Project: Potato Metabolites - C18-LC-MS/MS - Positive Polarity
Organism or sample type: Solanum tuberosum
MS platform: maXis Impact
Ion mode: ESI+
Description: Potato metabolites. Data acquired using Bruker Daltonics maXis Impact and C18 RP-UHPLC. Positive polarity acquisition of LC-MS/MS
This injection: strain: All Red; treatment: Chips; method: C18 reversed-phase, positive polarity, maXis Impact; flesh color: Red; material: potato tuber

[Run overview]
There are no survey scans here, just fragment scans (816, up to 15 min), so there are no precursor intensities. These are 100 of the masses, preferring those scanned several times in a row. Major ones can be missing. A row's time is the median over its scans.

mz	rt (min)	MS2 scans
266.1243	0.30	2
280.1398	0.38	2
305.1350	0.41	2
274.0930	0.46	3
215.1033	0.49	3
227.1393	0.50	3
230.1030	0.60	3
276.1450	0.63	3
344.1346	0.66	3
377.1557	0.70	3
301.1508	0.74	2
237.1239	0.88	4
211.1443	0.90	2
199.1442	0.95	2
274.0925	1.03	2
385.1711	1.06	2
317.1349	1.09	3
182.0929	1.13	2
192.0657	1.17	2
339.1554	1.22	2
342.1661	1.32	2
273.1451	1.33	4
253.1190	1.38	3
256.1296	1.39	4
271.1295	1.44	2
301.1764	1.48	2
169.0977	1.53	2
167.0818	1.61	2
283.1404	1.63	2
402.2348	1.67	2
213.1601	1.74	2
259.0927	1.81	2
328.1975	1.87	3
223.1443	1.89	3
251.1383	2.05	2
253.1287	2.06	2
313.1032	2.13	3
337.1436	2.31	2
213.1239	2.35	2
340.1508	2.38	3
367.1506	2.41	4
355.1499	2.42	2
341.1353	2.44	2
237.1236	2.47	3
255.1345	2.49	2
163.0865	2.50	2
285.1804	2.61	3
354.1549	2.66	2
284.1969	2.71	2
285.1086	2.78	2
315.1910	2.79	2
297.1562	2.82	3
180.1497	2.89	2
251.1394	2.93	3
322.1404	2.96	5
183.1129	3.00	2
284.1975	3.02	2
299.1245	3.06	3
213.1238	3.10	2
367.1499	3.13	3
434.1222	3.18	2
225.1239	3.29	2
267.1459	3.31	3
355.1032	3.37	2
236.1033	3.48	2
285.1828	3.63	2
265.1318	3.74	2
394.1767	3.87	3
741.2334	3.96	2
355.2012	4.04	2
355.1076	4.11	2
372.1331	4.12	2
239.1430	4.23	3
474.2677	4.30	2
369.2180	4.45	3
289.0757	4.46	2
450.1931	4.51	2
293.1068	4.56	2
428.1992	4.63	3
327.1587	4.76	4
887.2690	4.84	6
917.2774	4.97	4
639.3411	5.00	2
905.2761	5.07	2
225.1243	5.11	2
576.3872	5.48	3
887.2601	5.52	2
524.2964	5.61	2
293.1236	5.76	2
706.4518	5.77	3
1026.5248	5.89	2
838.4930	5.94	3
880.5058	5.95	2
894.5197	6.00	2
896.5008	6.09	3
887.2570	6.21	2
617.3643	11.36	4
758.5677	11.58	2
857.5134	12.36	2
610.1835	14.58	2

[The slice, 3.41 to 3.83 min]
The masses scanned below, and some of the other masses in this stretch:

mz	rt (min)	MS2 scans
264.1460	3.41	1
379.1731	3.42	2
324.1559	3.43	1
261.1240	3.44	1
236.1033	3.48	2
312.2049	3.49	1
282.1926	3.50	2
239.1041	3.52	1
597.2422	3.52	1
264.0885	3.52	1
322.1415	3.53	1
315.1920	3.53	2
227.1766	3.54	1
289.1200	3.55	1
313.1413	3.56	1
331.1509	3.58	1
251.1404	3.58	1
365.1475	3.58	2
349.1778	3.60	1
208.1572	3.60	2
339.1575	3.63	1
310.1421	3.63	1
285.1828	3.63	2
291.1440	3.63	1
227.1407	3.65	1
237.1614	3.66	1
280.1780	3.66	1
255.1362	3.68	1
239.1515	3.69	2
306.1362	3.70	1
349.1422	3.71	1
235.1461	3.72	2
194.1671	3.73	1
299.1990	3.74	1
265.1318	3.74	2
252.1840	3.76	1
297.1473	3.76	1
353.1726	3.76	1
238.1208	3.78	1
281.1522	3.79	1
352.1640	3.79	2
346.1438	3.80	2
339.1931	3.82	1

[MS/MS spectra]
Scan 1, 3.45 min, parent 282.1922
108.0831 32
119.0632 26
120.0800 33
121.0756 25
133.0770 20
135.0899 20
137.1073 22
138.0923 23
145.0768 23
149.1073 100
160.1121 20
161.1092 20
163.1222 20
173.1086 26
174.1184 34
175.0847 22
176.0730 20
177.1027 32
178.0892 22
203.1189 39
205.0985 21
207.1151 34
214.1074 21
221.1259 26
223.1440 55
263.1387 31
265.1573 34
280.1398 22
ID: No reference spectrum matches. No confident formula. Small ions: 160.1121 C11H14N+, 137.1073 C8H13N2+, 121.0756 C7H9N2+.

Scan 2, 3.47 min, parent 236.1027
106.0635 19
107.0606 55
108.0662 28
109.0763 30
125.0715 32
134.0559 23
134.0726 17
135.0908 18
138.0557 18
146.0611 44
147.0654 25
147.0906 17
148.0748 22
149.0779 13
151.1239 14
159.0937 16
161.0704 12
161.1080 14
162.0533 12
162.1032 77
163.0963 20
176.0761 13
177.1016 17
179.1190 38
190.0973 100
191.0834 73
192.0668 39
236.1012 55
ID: Likely formula C11H13N3O3 ([M+H]+, ion C11H14N3O3+).
Peak formulas, by exact mass: 107.0606: C6H7N2+; 108.0662: C3H10NO3+; 109.0763: C6H9N2+; 125.0715: C6H9N2O+; 134.0559: C3H8N3O3+; 134.0726: C9H10O+•; 135.0908: C8H11N2+; 138.0557: C7H8NO2+; 146.0611: C9H8NO+; 147.0906: C9H11N2+; 148.0748: C9H10NO+; 161.0704: C9H9N2O+; 161.1080: C10H13N2+; 162.1032: C9H12N3+; 177.1016: C10H13N2O+; 190.0973: C10H12N3O+; 192.0668: C10H10NO3+; 236.1012: precursor

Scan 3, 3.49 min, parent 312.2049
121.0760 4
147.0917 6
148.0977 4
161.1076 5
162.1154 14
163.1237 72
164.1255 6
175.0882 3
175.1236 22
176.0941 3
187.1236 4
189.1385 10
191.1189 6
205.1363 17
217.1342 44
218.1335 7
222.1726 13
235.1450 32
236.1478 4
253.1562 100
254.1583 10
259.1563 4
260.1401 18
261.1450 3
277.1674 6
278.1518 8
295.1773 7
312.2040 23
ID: Ion formula probably C14H26N5O3+.
Peak formulas, by exact mass: 121.0760: C7H9N2+; 147.0917: C9H11N2+; 161.1076: C10H13N2+; 162.1154: C10H14N2+•; 163.1237: C10H15N2+; 175.1236: C11H15N2+; 189.1385: C12H17N2+; 191.1189: C11H15N2O+; 217.1342: C13H17N2O+; 235.1450: C13H19N2O2+; 253.1562: C13H21N2O3+; 277.1674: C14H21N4O2+; 295.1773: C14H23N4O3+; 312.2040: precursor

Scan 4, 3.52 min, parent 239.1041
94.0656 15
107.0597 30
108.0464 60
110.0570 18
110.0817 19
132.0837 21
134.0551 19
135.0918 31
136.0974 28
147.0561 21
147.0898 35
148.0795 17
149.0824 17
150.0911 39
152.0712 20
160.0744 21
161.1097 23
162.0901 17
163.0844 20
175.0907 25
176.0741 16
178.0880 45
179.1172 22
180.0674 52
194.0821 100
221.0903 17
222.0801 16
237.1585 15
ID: Ion formula probably C11H15N2O4+. A better scan would help confirm this.

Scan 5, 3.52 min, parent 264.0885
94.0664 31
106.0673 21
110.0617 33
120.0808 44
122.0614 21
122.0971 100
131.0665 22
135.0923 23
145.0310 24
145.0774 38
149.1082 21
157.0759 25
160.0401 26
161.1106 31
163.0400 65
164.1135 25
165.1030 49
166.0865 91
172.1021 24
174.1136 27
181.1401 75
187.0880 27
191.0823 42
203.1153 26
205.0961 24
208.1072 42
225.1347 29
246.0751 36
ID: Ion formula probably C13H14NO5+. A better scan would help confirm this. Some main peaks are unassigned, so the spectrum may be mixed.

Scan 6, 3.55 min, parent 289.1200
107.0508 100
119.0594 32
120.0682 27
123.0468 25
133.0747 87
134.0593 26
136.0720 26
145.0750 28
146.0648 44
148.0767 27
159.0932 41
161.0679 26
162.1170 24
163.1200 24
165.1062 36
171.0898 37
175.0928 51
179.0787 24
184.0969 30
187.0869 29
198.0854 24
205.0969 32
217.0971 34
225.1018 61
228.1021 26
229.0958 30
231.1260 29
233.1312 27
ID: Ion formula probably C15H17N2O4+. A better scan would help confirm this.
Peak formulas, by exact mass: 119.0594: C7H7N2+; 120.0682: C7H8N2+•; 133.0747: C8H9N2+; 134.0593: C8H8NO+; 145.0750: C9H9N2+; 148.0767: C9H10NO+; 184.0969: C9H14NO3+; 187.0869: C11H11N2O+; 205.0969: C11H13N2O2+; 217.0971: C12H13N2O2+; 225.1018: C14H13N2O+; 228.1021: C14H14NO2+; 229.0958: C13H13N2O2+; 231.1260: C14H17NO2+•
Ranked candidates for C15H16N2O4 [M+H]+: 34% Apaziquone, Cn1c(C=CCO)c(CO)c2c1C(=O)C=C(N1CC1)C2=O; 66% something else

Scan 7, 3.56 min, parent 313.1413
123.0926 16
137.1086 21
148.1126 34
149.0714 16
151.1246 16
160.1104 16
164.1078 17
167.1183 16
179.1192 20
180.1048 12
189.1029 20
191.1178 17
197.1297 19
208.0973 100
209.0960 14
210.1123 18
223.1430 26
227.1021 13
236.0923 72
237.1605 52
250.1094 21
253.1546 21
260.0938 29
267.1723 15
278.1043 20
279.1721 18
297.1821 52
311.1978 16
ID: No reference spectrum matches. No confident formula. Mass differences fit H2O + NH3 to 278.1043, C6H8O6 to 137.1086. Small ions: 164.1078 C10H14NO+, 148.1126 C10H14N+, 123.0926 C7H11N2+.

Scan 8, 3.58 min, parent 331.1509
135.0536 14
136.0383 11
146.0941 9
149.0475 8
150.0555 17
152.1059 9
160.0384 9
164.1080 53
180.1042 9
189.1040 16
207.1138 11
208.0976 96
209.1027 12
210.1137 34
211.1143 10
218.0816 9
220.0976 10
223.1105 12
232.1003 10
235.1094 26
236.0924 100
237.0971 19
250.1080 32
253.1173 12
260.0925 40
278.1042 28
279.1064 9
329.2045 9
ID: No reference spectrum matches. Tentative formulas, best first: C14H23N2O7+, score 0.14. Small ions: 164.1080 C10H14NO+.

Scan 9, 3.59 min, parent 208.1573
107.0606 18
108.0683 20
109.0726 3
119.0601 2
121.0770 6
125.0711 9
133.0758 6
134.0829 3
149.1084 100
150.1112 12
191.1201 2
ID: Likely formula C10H17N5 ([M+H]+, ion C10H18N5+).
Peak formulas, by exact mass: 107.0606: C6H7N2+; 108.0683: C6H8N2+•; 121.0770: C7H9N2+; 133.0758: C8H9N2+; 149.1084: C9H13N2+

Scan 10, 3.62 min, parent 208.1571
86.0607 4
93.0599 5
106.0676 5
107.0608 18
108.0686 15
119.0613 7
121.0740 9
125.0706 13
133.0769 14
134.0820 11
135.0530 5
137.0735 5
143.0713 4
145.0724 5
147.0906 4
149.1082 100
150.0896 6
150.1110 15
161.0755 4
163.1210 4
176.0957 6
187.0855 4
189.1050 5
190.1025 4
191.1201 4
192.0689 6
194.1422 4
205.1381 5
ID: Likely formula C10H17N5 ([M+H]+, ion C10H18N5+).
Peak formulas, by exact mass: 107.0608: C6H7N2+; 108.0686: C6H8N2+•; 119.0613: C7H7N2+; 133.0769: C8H9N2+; 147.0906: C9H11N2+; 149.1082: C9H13N2+

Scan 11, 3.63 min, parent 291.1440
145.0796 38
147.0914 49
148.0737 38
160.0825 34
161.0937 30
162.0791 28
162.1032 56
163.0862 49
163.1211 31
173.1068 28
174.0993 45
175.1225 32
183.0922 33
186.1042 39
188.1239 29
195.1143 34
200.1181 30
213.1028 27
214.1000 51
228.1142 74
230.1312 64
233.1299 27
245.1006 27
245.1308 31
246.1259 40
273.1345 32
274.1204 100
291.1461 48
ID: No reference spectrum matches. No confident formula. Mass differences fit H2O to 273.1345, C2H6O to 245.1006. Small ions: 147.0914 C9H11N2+.

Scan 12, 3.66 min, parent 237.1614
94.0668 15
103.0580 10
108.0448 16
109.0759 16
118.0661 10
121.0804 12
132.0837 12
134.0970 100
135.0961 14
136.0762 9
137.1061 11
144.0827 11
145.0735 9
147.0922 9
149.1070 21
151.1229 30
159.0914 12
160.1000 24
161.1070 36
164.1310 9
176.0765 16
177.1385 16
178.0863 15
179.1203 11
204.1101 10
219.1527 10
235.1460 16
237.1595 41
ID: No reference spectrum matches. No confident formula. Small ions: 161.1070 C10H13N2+, 151.1229 C9H15N2+, 149.1070 C9H13N2+, 136.0762 C8H10NO+, 134.0970 C9H12N+, 118.0661 C8H8N+, 109.0759 C6H9N2+.

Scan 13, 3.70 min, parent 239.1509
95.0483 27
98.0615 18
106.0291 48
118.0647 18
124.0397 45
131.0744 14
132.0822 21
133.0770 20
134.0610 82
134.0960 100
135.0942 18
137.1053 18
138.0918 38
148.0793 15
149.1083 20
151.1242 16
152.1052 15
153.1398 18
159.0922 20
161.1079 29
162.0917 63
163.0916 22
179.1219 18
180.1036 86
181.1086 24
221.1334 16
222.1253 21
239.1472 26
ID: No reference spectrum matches. No confident formula. Mass differences fit NH3 to 222.1253. Small ions: 134.0960 C9H12N+, 118.0647 C8H8N+.

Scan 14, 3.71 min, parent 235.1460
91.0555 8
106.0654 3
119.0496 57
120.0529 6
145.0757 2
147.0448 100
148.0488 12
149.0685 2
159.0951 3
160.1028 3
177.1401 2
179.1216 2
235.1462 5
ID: Ion formula probably C13H19N2O2+. A better scan would help confirm this.
Peak formulas, by exact mass: 119.0496: C8H7O+; 147.0448: C9H7O2+; 235.1462: precursor
Ranked candidates for C13H18N2O2 [M+H]+: 20% Coumaroyl putrescin, NCCCCNC(=O)C=Cc1ccc(O)cc1; 80% something else

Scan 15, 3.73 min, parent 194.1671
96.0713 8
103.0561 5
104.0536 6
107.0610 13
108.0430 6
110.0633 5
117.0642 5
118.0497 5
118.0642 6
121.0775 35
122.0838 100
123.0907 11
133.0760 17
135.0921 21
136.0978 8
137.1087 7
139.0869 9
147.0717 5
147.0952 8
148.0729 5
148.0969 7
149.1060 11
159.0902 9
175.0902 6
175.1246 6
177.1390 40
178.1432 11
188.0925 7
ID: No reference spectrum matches. No confident formula.

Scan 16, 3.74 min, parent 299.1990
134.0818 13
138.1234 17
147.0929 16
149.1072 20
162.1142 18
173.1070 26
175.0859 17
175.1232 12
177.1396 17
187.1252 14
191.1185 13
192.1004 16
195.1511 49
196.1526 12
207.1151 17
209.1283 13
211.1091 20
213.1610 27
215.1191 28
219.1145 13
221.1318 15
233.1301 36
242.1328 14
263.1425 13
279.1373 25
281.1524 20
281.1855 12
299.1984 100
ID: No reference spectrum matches. No confident formula. Small ions: 134.0818 C5H12NO3+.

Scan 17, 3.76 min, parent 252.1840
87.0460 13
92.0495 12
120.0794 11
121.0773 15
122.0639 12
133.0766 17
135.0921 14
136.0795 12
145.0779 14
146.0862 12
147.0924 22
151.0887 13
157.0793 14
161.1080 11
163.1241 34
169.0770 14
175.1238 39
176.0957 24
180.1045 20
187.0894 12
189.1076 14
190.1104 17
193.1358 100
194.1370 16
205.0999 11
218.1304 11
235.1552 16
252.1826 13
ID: Ion formula probably C12H22N5O+. A better scan would help confirm this.

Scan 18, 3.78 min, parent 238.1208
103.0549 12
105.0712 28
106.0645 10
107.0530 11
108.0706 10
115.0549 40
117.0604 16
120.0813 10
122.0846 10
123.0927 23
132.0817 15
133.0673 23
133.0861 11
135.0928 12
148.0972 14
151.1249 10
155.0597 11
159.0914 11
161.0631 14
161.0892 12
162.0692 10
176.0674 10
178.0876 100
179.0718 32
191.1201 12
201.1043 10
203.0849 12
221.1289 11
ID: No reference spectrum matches. No confident formula. Mass differences fit H2O + NH3 to 203.0849. Small ions: 148.0972 C6H14NO3+, 132.0817 C9H10N+, 123.0927 C7H11N2+, 120.0813 C8H10N+, 115.0549 C9H7+, 106.0645 C7H8N+, 103.0549 C8H7+.

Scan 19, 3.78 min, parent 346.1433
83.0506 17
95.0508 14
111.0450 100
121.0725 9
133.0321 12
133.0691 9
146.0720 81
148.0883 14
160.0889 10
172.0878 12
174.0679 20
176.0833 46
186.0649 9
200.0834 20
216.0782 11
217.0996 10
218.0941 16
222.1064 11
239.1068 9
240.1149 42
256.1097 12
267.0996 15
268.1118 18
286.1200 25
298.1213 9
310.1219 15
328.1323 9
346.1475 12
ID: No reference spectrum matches. Tentative formulas, best first: C14H24N3O5S+, score 0.20. Mass differences fit 2 H2O to 310.1219, C5H7NO3 to 217.0996. Small ions: 111.0450 C6H7O2+.

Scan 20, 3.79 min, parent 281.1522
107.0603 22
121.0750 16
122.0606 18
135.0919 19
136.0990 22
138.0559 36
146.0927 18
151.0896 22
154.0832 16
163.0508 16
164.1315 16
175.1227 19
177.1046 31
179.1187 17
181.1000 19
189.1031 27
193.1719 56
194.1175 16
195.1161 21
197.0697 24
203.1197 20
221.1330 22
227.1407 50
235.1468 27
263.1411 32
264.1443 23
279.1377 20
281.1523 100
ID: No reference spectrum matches. No confident formula. Mass differences fit H2O to 263.1411, CH2O2 to 235.1468. Small ions: 138.0559 C7H8NO2+, 122.0606 C7H8NO+.

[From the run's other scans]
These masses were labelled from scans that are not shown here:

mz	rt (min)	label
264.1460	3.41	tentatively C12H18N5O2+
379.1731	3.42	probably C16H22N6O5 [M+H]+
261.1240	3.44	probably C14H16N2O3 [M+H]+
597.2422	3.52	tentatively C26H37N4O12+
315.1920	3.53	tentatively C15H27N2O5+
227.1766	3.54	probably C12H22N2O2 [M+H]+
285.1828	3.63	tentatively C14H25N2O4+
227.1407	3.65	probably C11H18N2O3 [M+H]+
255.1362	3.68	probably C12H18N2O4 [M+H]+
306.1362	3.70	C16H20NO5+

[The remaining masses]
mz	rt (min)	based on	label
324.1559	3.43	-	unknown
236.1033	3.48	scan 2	probably C11H13N3O3 [M+H]+
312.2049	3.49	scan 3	tentatively C14H26N5O3+
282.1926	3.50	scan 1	unknown
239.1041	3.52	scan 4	tentatively C11H15N2O4+
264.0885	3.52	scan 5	tentatively C13H14NO5+ (the spectrum may be mixed)
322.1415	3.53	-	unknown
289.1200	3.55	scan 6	tentatively C15H17N2O4+
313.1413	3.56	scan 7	unknown
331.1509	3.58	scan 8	unknown
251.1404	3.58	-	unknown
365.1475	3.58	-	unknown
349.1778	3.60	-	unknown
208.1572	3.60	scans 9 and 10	probably C10H17N5 [M+H]+
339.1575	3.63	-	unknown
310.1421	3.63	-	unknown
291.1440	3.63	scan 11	unknown
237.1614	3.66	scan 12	unknown
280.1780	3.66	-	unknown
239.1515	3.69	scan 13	unknown
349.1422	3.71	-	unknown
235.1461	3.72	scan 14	tentatively C13H19N2O2+
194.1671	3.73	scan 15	unknown
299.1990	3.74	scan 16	unknown
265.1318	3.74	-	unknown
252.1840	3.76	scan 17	tentatively C12H22N5O+
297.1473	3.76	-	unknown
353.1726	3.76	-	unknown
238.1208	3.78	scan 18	unknown
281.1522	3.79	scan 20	unknown
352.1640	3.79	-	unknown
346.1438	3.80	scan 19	unknown
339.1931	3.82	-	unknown